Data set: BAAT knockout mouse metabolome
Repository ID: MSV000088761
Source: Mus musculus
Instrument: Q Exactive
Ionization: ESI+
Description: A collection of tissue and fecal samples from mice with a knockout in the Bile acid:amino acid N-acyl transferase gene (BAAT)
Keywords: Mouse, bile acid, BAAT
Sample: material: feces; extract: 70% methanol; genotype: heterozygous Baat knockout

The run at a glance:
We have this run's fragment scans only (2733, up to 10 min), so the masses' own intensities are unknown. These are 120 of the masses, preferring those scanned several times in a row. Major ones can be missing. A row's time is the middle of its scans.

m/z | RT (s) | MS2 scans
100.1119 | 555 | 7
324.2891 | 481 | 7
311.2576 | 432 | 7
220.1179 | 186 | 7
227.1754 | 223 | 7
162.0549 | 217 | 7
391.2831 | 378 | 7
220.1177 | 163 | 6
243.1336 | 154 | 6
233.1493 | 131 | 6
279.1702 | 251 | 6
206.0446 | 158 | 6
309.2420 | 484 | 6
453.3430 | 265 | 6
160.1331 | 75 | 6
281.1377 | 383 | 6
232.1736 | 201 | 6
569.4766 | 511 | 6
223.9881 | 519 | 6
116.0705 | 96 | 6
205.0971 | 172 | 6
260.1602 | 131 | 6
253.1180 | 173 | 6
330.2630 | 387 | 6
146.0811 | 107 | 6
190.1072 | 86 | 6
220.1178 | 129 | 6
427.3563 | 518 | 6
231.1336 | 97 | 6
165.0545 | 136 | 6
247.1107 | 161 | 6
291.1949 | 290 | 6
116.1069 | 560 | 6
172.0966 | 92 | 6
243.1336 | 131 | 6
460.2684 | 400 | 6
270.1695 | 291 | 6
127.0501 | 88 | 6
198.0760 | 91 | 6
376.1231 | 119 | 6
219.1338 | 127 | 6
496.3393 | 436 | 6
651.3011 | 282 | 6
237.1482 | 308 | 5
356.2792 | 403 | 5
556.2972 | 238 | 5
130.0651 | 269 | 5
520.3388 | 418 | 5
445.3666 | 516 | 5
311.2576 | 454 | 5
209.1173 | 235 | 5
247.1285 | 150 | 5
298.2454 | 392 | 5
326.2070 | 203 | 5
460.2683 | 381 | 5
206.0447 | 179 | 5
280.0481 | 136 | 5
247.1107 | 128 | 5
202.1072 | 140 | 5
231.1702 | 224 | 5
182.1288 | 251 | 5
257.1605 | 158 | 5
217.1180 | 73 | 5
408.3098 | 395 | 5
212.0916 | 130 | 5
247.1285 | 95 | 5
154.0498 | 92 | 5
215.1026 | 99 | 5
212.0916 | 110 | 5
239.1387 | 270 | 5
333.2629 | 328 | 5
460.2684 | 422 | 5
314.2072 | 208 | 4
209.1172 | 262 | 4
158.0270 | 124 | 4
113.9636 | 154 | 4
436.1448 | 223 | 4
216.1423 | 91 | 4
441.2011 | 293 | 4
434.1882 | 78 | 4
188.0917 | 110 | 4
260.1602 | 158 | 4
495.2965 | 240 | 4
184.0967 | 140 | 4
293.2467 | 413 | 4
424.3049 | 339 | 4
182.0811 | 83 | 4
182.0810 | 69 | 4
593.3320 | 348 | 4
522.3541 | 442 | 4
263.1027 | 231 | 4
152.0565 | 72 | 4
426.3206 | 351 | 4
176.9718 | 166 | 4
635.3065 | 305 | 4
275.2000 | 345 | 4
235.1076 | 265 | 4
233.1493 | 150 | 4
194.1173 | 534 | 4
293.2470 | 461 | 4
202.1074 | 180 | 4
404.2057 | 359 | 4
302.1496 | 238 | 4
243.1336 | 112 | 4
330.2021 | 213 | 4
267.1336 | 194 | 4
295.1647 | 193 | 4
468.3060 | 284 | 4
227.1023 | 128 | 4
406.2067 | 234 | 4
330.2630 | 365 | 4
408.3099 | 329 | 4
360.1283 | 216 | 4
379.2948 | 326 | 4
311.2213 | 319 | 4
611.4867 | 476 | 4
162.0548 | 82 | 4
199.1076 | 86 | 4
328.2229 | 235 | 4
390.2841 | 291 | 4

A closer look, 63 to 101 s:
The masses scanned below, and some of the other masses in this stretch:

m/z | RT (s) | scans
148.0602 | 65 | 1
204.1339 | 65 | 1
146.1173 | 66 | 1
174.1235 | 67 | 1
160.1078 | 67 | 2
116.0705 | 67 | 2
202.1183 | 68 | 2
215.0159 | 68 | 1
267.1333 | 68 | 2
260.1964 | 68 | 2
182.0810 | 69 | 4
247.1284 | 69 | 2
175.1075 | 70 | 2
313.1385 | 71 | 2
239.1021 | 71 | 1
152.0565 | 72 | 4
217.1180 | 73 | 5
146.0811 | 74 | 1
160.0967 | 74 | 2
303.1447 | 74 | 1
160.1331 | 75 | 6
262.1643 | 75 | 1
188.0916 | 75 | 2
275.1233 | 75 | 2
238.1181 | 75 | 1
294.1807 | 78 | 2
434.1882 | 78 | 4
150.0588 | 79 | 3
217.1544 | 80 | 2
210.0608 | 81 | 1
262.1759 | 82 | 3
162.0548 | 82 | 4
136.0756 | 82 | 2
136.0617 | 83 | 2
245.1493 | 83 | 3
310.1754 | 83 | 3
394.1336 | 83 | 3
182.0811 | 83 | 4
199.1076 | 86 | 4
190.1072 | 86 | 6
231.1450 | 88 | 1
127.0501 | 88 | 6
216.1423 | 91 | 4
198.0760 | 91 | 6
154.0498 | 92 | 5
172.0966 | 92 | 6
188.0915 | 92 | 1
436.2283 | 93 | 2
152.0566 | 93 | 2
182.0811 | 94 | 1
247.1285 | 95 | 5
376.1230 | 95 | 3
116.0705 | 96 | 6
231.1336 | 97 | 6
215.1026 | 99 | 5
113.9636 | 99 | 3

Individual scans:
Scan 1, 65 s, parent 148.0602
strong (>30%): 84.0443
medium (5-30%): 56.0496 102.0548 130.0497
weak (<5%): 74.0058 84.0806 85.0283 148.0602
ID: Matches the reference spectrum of glutamic acid. Formula C5H9NO4, ion [M+H]+, structure C(CC(=O)O)C(N)C(=O)O. Belongs to Organic acids and derivatives > Carboxylic acids and derivatives.
Fragment ions: 56.0496: C3H6N+ (loss of C2H4O4) | 84.0443: C4H6NO+ (loss of CH2O2 + H2O) | 85.0283: C4H5O2+ (loss of CH5NO2) | 102.0548: C4H8NO2+ (loss of CH2O2) | 130.0497: C5H8NO3+ (loss of H2O) | 148.0602: C5H10NO4+ precursor

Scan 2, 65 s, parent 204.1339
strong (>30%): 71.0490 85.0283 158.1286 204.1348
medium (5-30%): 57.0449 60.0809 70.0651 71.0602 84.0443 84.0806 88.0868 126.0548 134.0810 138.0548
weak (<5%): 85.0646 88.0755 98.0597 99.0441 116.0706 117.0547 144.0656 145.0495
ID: C8H18N3O3+; most likely C8H17N3O3 as [M+H]+. No structure assigned. (p = 0.96).
Candidates for C8H17N3O3 [M+H]+, with the chance of each: CN=C(NC)NCCCC(O)C(=O)O (in silico) (0.19) | other (0.81)
Fragment ions: 57.0449: C2H5N2+ (loss of C6H13NO3) | 60.0809: C3H10N+ (loss of C5H8N2O3) | 70.0651: C4H8N+ (loss of C4H10N2O3) | 71.0490: C4H7O+ (loss of C4H11N3O2) | 71.0602: C3H7N2+ (loss of C5H11NO3) | 84.0443: C4H6NO+ (loss of C4H12N2O2) | 84.0806: C5H10N+ (loss of C3H8N2O3) | 85.0283: C4H5O2+ (loss of C4H13N3O) | 85.0646: C5H9O+ (loss of C3H9N3O2) | 88.0755: C4H10NO+ (loss of C4H8N2O2) | 88.0868: C3H10N3+ (loss of C5H8O3) | 98.0597: C5H8NO+ (loss of C3H10N2O2) | 99.0441: C5H7O2+ (loss of C3H11N3O) | 116.0706: C5H10NO2+ (loss of C3H8N2O) | 117.0547: C5H9O3+ (loss of C3H9N3) | 126.0548: C6H8NO2+ | 134.0810: C5H12NO3+ (loss of C3H6N2) | 144.0656: C6H10NO3+ (loss of C2H8N2) | 158.1286: C7H16N3O+ (loss of CH2O2) | 204.1348: C8H18N3O3+ precursor

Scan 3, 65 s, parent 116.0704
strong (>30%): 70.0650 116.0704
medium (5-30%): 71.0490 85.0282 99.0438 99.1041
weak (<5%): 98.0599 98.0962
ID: Composition C5H10NO2+; not identified further. May be an in-source fragment. (p = 1.00).
Fragment ions: 70.0650: C4H8N+ (loss of CH2O2) | 71.0490: C4H7O+ (loss of CH3NO) | 85.0282: C4H5O2+ (loss of CH5N) | 99.0438: C5H7O2+ (loss of NH3) | 116.0704: C5H10NO2+ precursor

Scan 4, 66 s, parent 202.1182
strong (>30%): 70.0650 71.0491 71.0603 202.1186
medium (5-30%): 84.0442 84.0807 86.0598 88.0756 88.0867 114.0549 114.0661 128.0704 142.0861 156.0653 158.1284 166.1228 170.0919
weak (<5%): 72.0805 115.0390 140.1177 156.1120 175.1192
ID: C8H16N3O3+; most likely C8H15N3O3 as [M+H]+. No structure assigned. (p = 0.86). Likely class: Carboxylic acids and derivatives.
Candidates for C8H15N3O3 [M+H]+, with the chance of each: 2-Oxo-5-(3,3-dimethylguanidine-1-yl)pentanoic acid, CN(C)C(N)=NCCCC(=O)C(=O)O (0.42) | 5-(3,3'-dimethylguanidino)-2-oxopentanoate, CN=C(NC)NCCCC(=O)C(=O)O (0.18) | other (0.40)
Fragment ions: 70.0650: C4H8N+ (loss of C4H8N2O3) | 71.0491: C4H7O+ (loss of C4H9N3O2) | 71.0603: C3H7N2+ (loss of C5H9NO3) | 72.0805: C4H10N+ (loss of C4H6N2O3) | 84.0442: C4H6NO+ (loss of C4H10N2O2) | 84.0807: C5H10N+ (loss of C3H6N2O3) | 86.0598: C4H8NO+ (loss of C4H8N2O2) | 88.0756: C4H10NO+ (loss of C4H6N2O2) | 88.0867: C3H10N3+ (loss of C5H6O3) | 114.0549: C5H8NO2+ (loss of C3H8N2O) | 114.0661: C4H8N3O+ (loss of C4H8O2) | 128.0704: C6H10NO2+ (loss of C2H6N2O) | 140.1177: C7H14N3+ (loss of CH2O3) | 142.0861: C7H12NO2+ (loss of CH4N2O) | 156.0653: C7H10NO3+ (loss of CH6N2) | 158.1284: C7H16N3O+ (loss of CO2) | 170.0919: C7H12N3O2+ (loss of CH4O) | 202.1186: C8H16N3O3+ precursor

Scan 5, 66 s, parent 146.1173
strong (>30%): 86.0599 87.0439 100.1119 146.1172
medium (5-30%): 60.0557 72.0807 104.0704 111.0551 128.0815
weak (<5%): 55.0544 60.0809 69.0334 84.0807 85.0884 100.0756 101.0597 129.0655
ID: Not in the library, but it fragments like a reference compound (CCCCCCNC(C)(C)C(=O)O) offset by -42.0470 = -C3H6. Formula C7H15NO2, [M+H]+. The link is tentative.
Fragment ions: 60.0809: C3H10N+ (loss of C4H6O2) | 86.0599: C4H8NO+ (loss of C3H8O) | 87.0439: C4H7O2+ (loss of C3H9N) | 100.1119: C6H14N+ (loss of CH2O2) | 104.0704: C4H10NO2+ (loss of C3H6) | 146.1172: C7H16NO2+ precursor

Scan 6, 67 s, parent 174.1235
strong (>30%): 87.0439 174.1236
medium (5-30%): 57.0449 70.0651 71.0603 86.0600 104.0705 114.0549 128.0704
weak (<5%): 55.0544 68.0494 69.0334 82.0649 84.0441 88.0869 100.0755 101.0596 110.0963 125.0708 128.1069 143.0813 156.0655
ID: C7H16N3O2+; most likely C7H15N3O2 as [M+H]+. No structure assigned. (p = 0.94). Likely class: Carboxylic acids and derivatives.
Candidates for C7H15N3O2 [M+H]+, with the chance of each: CN=C(NC)NCCCC(=O)O (in silico) (0.21) | other (0.79)
Fragment ions: 57.0449: C2H5N2+ (loss of C5H11NO2) | 69.0334: C4H5O+ (loss of C3H11N3O) | 70.0651: C4H8N+ (loss of C3H8N2O2) | 71.0603: C3H7N2+ (loss of C4H9NO2) | 82.0649: C5H8N+ (loss of C2H8N2O2) | 86.0600: C4H8NO+ (loss of C3H8N2O) | 87.0439: C4H7O2+ (loss of C3H9N3) | 88.0869: C3H10N3+ (loss of C4H6O2) | 100.0755: C5H10NO+ (loss of C2H6N2O) | 104.0705: C4H10NO2+ (loss of C3H6N2) | 114.0549: C5H8NO2+ (loss of C2H8N2) | 125.0708: C6H9N2O+ | 128.0704: C6H10NO2+ (loss of CH6N2) | 174.1236: C7H16N3O2+ precursor

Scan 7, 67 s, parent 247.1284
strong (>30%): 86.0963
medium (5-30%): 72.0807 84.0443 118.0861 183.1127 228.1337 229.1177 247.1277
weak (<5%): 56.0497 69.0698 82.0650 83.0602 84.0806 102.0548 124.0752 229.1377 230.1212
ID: C10H19N2O5+; most likely C10H18N2O5 as [M+H]+. No structure assigned. (p = 0.98). Likely class: Carboxylic acids and derivatives.
Candidates for C10H18N2O5 [M+H]+, with the chance of each: Ile-Asp, CCC(C)C(N)C(=O)NC(CC(=O)O)C(=O)O (0.14) | Leu-Asp, CC(C)CC(N)C(=O)NC(CC(=O)O)C(=O)O (0.12) | Asp-Ile, CCC(C)C(NC(=O)C(N)CC(=O)O)C(=O)O (0.03) | other (0.71)
Fragment ions: 72.0807: C4H10N+ (loss of C6H9NO5) | 83.0602: C4H7N2+ (loss of C6H12O5) | 84.0443: C4H6NO+ (loss of C6H13NO4) | 84.0806: C5H10N+ (loss of C5H9NO5) | 86.0963: C5H12N+ (loss of C5H7NO5) | 118.0861: C5H12NO2+ (loss of C5H7NO3) | 183.1127: C9H15N2O2+ (loss of CH2O2 + H2O) | 229.1177: C10H17N2O4+ (loss of H2O) | 247.1277: C10H19N2O5+ precursor

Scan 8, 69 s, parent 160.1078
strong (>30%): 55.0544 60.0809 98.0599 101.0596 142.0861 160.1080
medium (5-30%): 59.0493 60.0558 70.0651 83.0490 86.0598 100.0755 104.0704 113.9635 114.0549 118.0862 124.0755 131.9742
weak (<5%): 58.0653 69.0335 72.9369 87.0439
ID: C6H14N3O2+; most likely C6H13N3O2 as [M+H]+. No structure assigned. (p = 0.97).
Candidates for C6H13N3O2 [M+H]+, with the chance of each: delta-guanidinovaleric acid, N=C(N)NCCCCC(=O)O (0.38) | other (0.62)
Fragment ions: 55.0544: C4H7+ (loss of C2H7N3O2) | 58.0653: C3H8N+ (loss of C3H6N2O2) | 59.0493: C3H7O+ (loss of C3H7N3O) | 60.0809: C3H10N+ (loss of C3H4N2O2) | 69.0335: C4H5O+ (loss of C2H9N3O) | 70.0651: C4H8N+ (loss of C2H6N2O2) | 83.0490: C5H7O+ (loss of CH7N3O) | 86.0598: C4H8NO+ (loss of C2H6N2O) | 87.0439: C4H7O2+ (loss of C2H7N3) | 98.0599: C5H8NO+ (loss of CH6N2O) | 100.0755: C5H10NO+ (loss of CH4N2O) | 101.0596: C5H9O2+ (loss of CH5N3) | 104.0704: C4H10NO2+ (loss of C2H4N2) | 114.0549: C5H8NO2+ (loss of CH6N2) | 118.0862: C5H12NO2+ (loss of CH2N2) | 160.1080: C6H14N3O2+ precursor

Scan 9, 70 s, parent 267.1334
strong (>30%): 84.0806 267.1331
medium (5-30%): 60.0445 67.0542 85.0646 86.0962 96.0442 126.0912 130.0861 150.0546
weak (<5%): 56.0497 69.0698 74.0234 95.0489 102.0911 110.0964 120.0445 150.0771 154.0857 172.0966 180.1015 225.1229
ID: C13H19N2O4+; most likely C13H18N2O4 as [M+H]+. No structure assigned. (p = 0.72). Likely class: Carboxylic acids and derivatives.
Candidates for C13H18N2O4 [M+H]+, with the chance of each: CC(=O)NC(CCCCn1ccc(=O)cc1)C(=O)O (in silico) (0.12) | CC(=O)NC(CCCC[n+]1cccc(O)c1)C(=O)[O-] (in silico) (0.03) | other (0.85)
Fragment ions: 60.0445: C2H6NO+ | 67.0542: C5H7+ | 84.0806: C5H10N+ (loss of C8H9NO4) | 85.0646: C5H9O+ (loss of C8H10N2O3) | 86.0962: C5H12N+ (loss of C8H7NO4) | 96.0442: C5H6NO+ (loss of C8H13NO3) | 102.0911: C5H12NO+ (loss of C8H7NO3) | 126.0912: C7H12NO+ (loss of C6H7NO3) | 130.0861: C6H12NO2+ (loss of C7H7NO2) | 150.0546: C8H8NO2+ (loss of C5H11NO2) | 172.0966: C8H14NO3+ (loss of C5H5NO) | 267.1331: C13H19N2O4+ precursor

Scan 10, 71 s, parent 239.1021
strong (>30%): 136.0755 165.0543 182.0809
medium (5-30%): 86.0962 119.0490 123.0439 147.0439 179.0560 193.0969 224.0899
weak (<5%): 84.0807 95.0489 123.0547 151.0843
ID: Level 2: Gly-Tyr | C11H14N2O4 | [M+H]+ | NCC(O)=NC(Cc1ccc(O)cc1)C(=O)O.
Fragment ions: 119.0490: C8H7O+ (loss of C3H8N2O3) | 123.0439: C7H7O2+ (loss of C4H8N2O2) | 136.0755: C8H10NO+ tyrosine immonium | 147.0439: C9H7O2+ (loss of C2H8N2O2) | 165.0543: C9H9O3+ (loss of C2H6N2O) | 182.0809: C9H12NO3+ (loss of C2H3NO) | 193.0969: C10H13N2O2+ (loss of CH2O2)

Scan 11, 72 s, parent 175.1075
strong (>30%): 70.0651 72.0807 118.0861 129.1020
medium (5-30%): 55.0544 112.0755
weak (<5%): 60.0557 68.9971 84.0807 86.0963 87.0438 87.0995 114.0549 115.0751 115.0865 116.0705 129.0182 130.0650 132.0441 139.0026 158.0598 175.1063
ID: C7H14N2O3, [M+H]+: Gly-Val or an isomer (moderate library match). CC(C)C(NC(=O)CN)C(=O)O.
Fragment ions: 55.0544: C4H7+ (loss of C3H8N2O3) | 70.0651: C4H8N+ (loss of C3H7NO3) | 72.0807: C4H10N+ (loss of C3H5NO3) | 84.0807: C5H10N+ (loss of C2H5NO3) | 86.0963: C5H12N+ (loss of C2H3NO3) | 87.0438: C4H7O2+ (loss of C3H8N2O) | 114.0549: C5H8NO2+ (loss of C2H7NO) | 115.0865: C5H11N2O+ (loss of C2H4O2) | 116.0705: C5H10NO2+ (loss of C2H5NO) | 118.0861: C5H12NO2+ (loss of C2H3NO) | 129.1020: C6H13N2O+ (loss of CH2O2) | 175.1063: C7H15N2O3+ precursor

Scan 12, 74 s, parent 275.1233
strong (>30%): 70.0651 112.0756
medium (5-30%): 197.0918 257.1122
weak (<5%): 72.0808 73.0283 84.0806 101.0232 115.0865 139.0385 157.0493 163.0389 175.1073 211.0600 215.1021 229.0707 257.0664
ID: C11H19N2O6+; most likely C11H18N2O6 as [M+H]+. No structure assigned. (p = 0.99). Likely class: Carboxylic acids and derivatives.
Candidates for C11H18N2O6 [M+H]+, with the chance of each: CC(=O)NCCCC(NC(=O)CCC(=O)O)C(=O)O (in silico) (0.19) | CC(=O)NC(CCCNC(=O)CCC(=O)O)C(=O)O (in silico) (0.05) | other (0.76)
Fragment ions: 70.0651: C4H8N+ | 72.0808: C4H10N+ | 84.0806: C5H10N+ (loss of C6H9NO6) | 101.0232: C4H5O3+ (loss of C7H14N2O3) | 112.0756: C6H10NO+ (loss of C5H9NO5) | 115.0865: C5H11N2O+ (loss of C6H8O5) | 163.0389: C9H7O3+ | 175.1073: C7H15N2O3+ (loss of C4H4O3) | 197.0918: C9H13N2O3+ (loss of C2H6O3) | 215.1021: C9H15N2O4+ (loss of C2H4O2) | 257.1122: C11H17N2O5+ (loss of H2O)

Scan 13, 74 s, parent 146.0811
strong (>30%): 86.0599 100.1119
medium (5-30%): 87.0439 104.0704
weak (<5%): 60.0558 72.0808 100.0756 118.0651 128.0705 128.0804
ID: [M+H]+ of C6H11NO3; best candidate, uncertain: 4-acetamidobutanoate, CC(=O)NCCCC(=O)O. (p = 0.65). Likely class: Carboxylic acids and derivatives.
Candidates for C6H11NO3 [M+H]+, with the chance of each: 4-acetamidobutanoate, CC(=O)NCCCC(=O)O (0.65) | other (0.35)
Fragment ions: 86.0599: C4H8NO+ (loss of C2H4O2) | 87.0439: C4H7O2+ (loss of C2H5NO) | 104.0704: C4H10NO2+ (loss of C2H2O)

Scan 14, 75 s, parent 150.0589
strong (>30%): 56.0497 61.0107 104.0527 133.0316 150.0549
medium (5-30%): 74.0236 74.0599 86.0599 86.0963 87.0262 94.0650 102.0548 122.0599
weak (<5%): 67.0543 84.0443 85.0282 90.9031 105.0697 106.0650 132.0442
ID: Losses from the precursor: NH3 to 133.0316, CH2O2 to 104.0527, CH4S to 102.0548. Fragments with one fitting formula: 102.0548 C4H8NO2+, 86.0963 C5H12N+, 86.0599 C4H8NO+, 74.0599 C3H8NO+, 74.0236 C2H4NO2+, 56.0497 C3H6N+.

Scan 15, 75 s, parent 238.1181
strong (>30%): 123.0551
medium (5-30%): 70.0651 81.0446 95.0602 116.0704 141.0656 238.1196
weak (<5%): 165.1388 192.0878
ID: C11H16N3O3+; most likely C11H15N3O3 as [M+H]+. No structure assigned. (p = 0.99). Likely class: Carboxylic acids and derivatives.
Candidates for C11H15N3O3 [M+H]+, with the chance of each: O=C(O)C1CCCN1C(=O)CCc1c[nH]cn1 (in silico) (0.21) | other (0.79)
Fragment ions: 70.0651: C4H8N+ (loss of C7H8N2O3) | 81.0446: C4H5N2+ (loss of C7H11NO3) | 95.0602: C5H7N2+ (loss of C6H9NO3) | 116.0704: C5H10NO2+ (loss of C6H6N2O) | 123.0551: C6H7N2O+ (loss of C5H9NO2) | 141.0656: C6H9N2O2+ (loss of C5H7NO) | 238.1196: C11H16N3O3+ precursor

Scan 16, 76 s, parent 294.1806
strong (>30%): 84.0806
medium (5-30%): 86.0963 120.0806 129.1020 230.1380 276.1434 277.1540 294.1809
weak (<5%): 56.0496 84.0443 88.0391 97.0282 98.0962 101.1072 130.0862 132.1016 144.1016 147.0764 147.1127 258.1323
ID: C15H24N3O3+; most likely C15H23N3O3 as [M+H]+. No structure assigned. (p = 0.97). Likely class: Carboxylic acids and derivatives.
Candidates for C15H23N3O3 [M+H]+, with the chance of each: Lysylphenylalanine, NCCCCC(N)C(=O)NC(Cc1ccccc1)C(=O)O (0.47) | phenylalanyllysine, NCCCCC(NC(=O)C(N)Cc1ccccc1)C(=O)O (0.11) | other (0.42)
Fragment ions: 84.0806: C5H10N+ | 86.0963: C5H12N+ | 120.0806: C8H10N+ (loss of C7H14N2O3) | 129.1020: C6H13N2O+ (loss of C9H11NO2) | 147.1127: C6H15N2O2+ (loss of C9H9NO) | 277.1540: C15H21N2O3+ (loss of NH3) | 294.1809: C15H24N3O3+ precursor

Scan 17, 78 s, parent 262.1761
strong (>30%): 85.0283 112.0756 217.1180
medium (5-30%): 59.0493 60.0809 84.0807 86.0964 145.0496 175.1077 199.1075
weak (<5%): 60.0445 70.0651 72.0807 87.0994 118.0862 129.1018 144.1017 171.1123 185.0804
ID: Tentative composition C11H24N3O4+. (p = 0.86). Likely class: Carboxylic acids and derivatives.
Fragment ions: 59.0493: C3H7O+ | 60.0809: C3H10N+ | 84.0807: C5H10N+ (loss of C6H14N2O4) | 85.0283: C4H5O2+ (loss of C7H19N3O2) | 86.0964: C5H12N+ (loss of C6H12N2O4) | 112.0756: C6H10NO+ (loss of C5H14N2O3) | 129.1018: C6H13N2O+ (loss of C5H11NO3) | 145.0496: C6H9O4+ (loss of C5H15N3) | 171.1123: C8H15N2O2+ (loss of C3H9NO2) | 175.1077: C7H15N2O3+ (loss of C4H9NO) | 199.1075: C9H15N2O3+ | 217.1180: C9H17N2O4+ (loss of C2H7N)

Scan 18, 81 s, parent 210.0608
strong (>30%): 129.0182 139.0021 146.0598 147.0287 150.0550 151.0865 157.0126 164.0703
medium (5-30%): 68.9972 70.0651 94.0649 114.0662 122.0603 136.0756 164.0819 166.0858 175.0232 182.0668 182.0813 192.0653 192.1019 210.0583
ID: [M+NH4]+ of C6H8O7; best candidate, uncertain: Citric acid, O=C(O)CC(O)(CC(=O)O)C(=O)O.

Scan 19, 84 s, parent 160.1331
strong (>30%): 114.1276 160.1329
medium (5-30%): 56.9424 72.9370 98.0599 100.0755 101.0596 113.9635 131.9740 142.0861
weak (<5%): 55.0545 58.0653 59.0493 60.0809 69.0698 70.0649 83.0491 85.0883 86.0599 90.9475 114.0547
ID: Composition C8H18NO2+; not identified further. (p = 1.00). Likely class: Carboxylic acids and derivatives.
Fragment ions: 58.0653: C3H8N+ (loss of C5H10O2) | 60.0809: C3H10N+ (loss of C5H8O2) | 69.0698: C5H9+ (loss of C3H9NO2) | 98.0599: C5H8NO+ | 100.0755: C5H10NO+ (loss of C3H8O) | 101.0596: C5H9O2+ (loss of C3H9N) | 114.1276: C7H16N+ (loss of CH2O2) | 160.1329: C8H18NO2+ precursor

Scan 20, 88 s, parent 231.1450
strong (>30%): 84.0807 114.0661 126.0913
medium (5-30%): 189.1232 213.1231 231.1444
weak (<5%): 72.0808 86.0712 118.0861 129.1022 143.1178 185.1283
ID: C9H19N4O3+; most likely C9H18N4O3 as [M+H]+. No structure assigned. (p = 0.99). Likely class: Carboxylic acids and derivatives.
Candidates for C9H18N4O3 [M+H]+, with the chance of each: CC(C)C(NC(=O)CN(C)C(=N)N)C(=O)O (0.11) | 2-acetamido-6-(diaminomethylideneamino)hexanoic acid, CC(=O)NC(CCCCN=C(N)N)C(=O)O (0.07) | CC(NC(=N)N)C(=O)NC(C(=O)O)C(C)C (in silico) (0.03) | other (0.79)
Fragment ions: 84.0807: C5H10N+ (loss of C4H9N3O3) | 114.0661: C4H8N3O+ (loss of C5H11NO2) | 126.0913: C7H12NO+ (loss of C2H7N3O2) | 189.1232: C8H17N2O3+ (loss of CH2N2) | 231.1444: C9H19N4O3+ precursor

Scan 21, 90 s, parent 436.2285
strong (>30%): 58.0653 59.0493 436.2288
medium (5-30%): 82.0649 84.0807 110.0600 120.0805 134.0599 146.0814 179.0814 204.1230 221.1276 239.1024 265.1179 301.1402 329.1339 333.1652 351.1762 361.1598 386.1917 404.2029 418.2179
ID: Losses from the precursor: H2O to 418.2179, CH4O to 404.2029. Fragments with one fitting formula: 146.0814 C6H12NO3+, 120.0805 C8H10N+, 110.0600 C6H8NO+, 84.0807 C5H10N+, 82.0649 C5H8N+, 59.0493 C3H7O+, 58.0653 C3H8N+. Ranked ion formulas (unconfirmed): C18H34N3O9+ 0.45.

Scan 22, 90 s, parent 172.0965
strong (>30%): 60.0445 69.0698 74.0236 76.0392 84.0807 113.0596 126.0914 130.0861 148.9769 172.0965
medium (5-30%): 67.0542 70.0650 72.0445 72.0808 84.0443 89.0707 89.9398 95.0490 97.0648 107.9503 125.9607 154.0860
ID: Composition C8H14NO3+; not identified further. (p = 1.00). Likely class: Carboxylic acids and derivatives.
Fragment ions: 60.0445: C2H6NO+ (loss of C6H8O2) | 67.0542: C5H7+ (loss of C3H7NO3) | 69.0698: C5H9+ (loss of C3H5NO3) | 70.0650: C4H8N+ (loss of C4H6O3) | 72.0445: C3H6NO+ (loss of C5H8O2) | 72.0808: C4H10N+ (loss of C4H4O3) | 74.0236: C2H4NO2+ (loss of C6H10O) | 76.0392: C2H6NO2+ (loss of C6H8O) | 84.0443: C4H6NO+ (loss of C4H8O2) | 84.0807: C5H10N+ (loss of C3H4O3) | 95.0490: C6H7O+ (loss of C2H7NO2) | 97.0648: C6H9O+ (loss of C2H5NO2) | 113.0596: C6H9O2+ (loss of C2H5NO) | 126.0914: C7H12NO+ (loss of CH2O2) | 130.0861: C6H12NO2+ (loss of C2H2O) | 154.0860: C8H12NO2+ (loss of H2O) | 172.0965: C8H14NO3+ precursor

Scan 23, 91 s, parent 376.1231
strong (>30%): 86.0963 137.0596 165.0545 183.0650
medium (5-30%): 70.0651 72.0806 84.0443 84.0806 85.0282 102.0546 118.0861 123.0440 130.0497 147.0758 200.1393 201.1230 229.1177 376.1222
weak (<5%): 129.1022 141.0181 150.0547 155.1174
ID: Composition C15H22NO10+; not identified further. (p = 1.00). Likely class: Organooxygen compounds.
Fragment ions: 85.0282: C4H5O2+ | 123.0440: C7H7O2+ | 137.0596: C8H9O2+ | 141.0181: C6H5O4+ | 150.0547: C8H8NO2+ | 165.0545: C9H9O3+ | 183.0650: C9H11O4+ (loss of C6H11NO6) | 376.1222: C15H22NO10+ precursor

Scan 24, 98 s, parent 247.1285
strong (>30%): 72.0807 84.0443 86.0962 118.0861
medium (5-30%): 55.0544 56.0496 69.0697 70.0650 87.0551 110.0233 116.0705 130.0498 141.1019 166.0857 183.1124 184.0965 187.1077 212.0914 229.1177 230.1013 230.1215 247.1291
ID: Composition C10H19N2O5+; not identified further. (p = 1.00). Likely class: Carboxylic acids and derivatives.
Fragment ions: 55.0544: C4H7+ (loss of C6H12N2O5) | 56.0496: C3H6N+ (loss of C7H13NO5) | 69.0697: C5H9+ (loss of C5H10N2O5) | 70.0650: C4H8N+ (loss of C6H11NO5) | 72.0807: C4H10N+ (loss of C6H9NO5) | 84.0443: C4H6NO+ (loss of C6H13NO4) | 86.0962: C5H12N+ (loss of C5H7NO5) | 87.0551: C3H7N2O+ (loss of C7H12O4) | 110.0233: C5H4NO2+ | 116.0705: C5H10NO2+ (loss of C5H9NO3) | 118.0861: C5H12NO2+ (loss of C5H7NO3) | 130.0498: C5H8NO3+ (loss of C5H11NO2) | 141.1019: C7H13N2O+ (loss of C3H6O4) | 166.0857: C9H12NO2+ | 183.1124: C9H15N2O2+ (loss of CH2O2 + H2O) | 184.0965: C9H14NO3+ (loss of CH5NO2) | 187.1077: C8H15N2O3+ (loss of C2H4O2) | 212.0914: C10H14NO4+ (loss of H2O + NH3) | 229.1177: C10H17N2O4+ (loss of H2O) | 230.1013: C10H16NO5+ (loss of NH3) | 247.1291: C10H19N2O5+ precursor

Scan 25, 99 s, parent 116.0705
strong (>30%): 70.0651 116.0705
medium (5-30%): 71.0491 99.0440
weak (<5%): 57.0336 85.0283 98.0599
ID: Composition C5H10NO2+; not identified further. (p = 1.00). Likely class: Carboxylic acids and derivatives. May be an in-source fragment.
Fragment ions: 70.0651: C4H8N+ (loss of CH2O2) | 71.0491: C4H7O+ (loss of CH3NO) | 99.0440: C5H7O2+ (loss of NH3) | 116.0705: C5H10NO2+ precursor

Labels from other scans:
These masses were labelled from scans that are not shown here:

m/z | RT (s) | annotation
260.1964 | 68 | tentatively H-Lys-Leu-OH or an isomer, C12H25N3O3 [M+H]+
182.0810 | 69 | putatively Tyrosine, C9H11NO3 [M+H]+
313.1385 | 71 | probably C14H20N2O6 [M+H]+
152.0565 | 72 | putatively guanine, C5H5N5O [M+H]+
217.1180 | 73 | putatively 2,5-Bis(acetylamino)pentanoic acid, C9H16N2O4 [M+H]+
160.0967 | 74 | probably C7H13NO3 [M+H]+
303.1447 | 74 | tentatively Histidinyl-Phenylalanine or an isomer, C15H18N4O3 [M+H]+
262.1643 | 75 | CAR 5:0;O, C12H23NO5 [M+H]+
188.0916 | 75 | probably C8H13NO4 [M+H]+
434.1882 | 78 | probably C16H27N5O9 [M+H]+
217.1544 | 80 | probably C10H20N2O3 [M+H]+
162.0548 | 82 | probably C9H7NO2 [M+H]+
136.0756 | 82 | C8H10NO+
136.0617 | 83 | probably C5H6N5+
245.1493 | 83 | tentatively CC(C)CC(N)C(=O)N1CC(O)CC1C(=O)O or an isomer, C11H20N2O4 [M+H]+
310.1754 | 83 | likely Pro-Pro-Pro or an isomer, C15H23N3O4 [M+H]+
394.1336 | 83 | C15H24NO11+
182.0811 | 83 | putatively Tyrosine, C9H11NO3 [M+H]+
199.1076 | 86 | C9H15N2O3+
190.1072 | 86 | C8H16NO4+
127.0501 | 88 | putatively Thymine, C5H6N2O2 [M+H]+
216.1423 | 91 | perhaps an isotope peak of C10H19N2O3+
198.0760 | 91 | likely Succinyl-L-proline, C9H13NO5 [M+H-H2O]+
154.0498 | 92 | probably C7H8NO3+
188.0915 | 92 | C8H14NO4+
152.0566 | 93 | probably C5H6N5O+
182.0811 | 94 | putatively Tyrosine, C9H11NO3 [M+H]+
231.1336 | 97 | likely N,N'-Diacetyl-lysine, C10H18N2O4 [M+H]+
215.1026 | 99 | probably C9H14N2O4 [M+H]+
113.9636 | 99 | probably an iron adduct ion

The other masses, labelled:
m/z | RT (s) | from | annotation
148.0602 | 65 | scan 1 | putatively glutamic acid, C5H9NO4 [M+H]+
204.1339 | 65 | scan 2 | probably C8H17N3O3 [M+H]+
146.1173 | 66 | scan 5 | probably C7H15NO2 [M+H]+
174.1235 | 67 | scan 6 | probably C7H15N3O2 [M+H]+
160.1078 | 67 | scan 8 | probably C6H13N3O2 [M+H]+
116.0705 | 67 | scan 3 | C5H10NO2+
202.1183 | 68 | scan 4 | probably C8H15N3O3 [M+H]+
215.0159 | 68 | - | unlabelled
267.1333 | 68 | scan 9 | probably C13H18N2O4 [M+H]+
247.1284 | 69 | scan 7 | probably C10H18N2O5 [M+H]+
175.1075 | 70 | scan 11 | tentatively Gly-Val or an isomer, C7H14N2O3 [M+H]+
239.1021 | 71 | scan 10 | putatively Gly-Tyr, C11H14N2O4 [M+H]+
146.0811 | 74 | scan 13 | tentatively 4-acetamidobutanoate, C6H11NO3 [M+H]+
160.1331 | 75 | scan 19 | C8H18NO2+
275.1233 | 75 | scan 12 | probably C11H18N2O6 [M+H]+
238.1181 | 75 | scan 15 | probably C11H15N3O3 [M+H]+
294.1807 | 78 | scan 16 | probably C15H23N3O3 [M+H]+
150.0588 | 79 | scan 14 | unlabelled
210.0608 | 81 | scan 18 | tentatively Citric acid, C6H8O7 [M+NH4]+
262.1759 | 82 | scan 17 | tentatively C11H24N3O4+
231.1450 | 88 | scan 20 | probably C9H18N4O3 [M+H]+
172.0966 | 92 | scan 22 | C8H14NO3+
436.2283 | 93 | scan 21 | unlabelled
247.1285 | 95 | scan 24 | C10H19N2O5+
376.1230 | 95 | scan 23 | C15H22NO10+
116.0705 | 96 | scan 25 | C5H10NO2+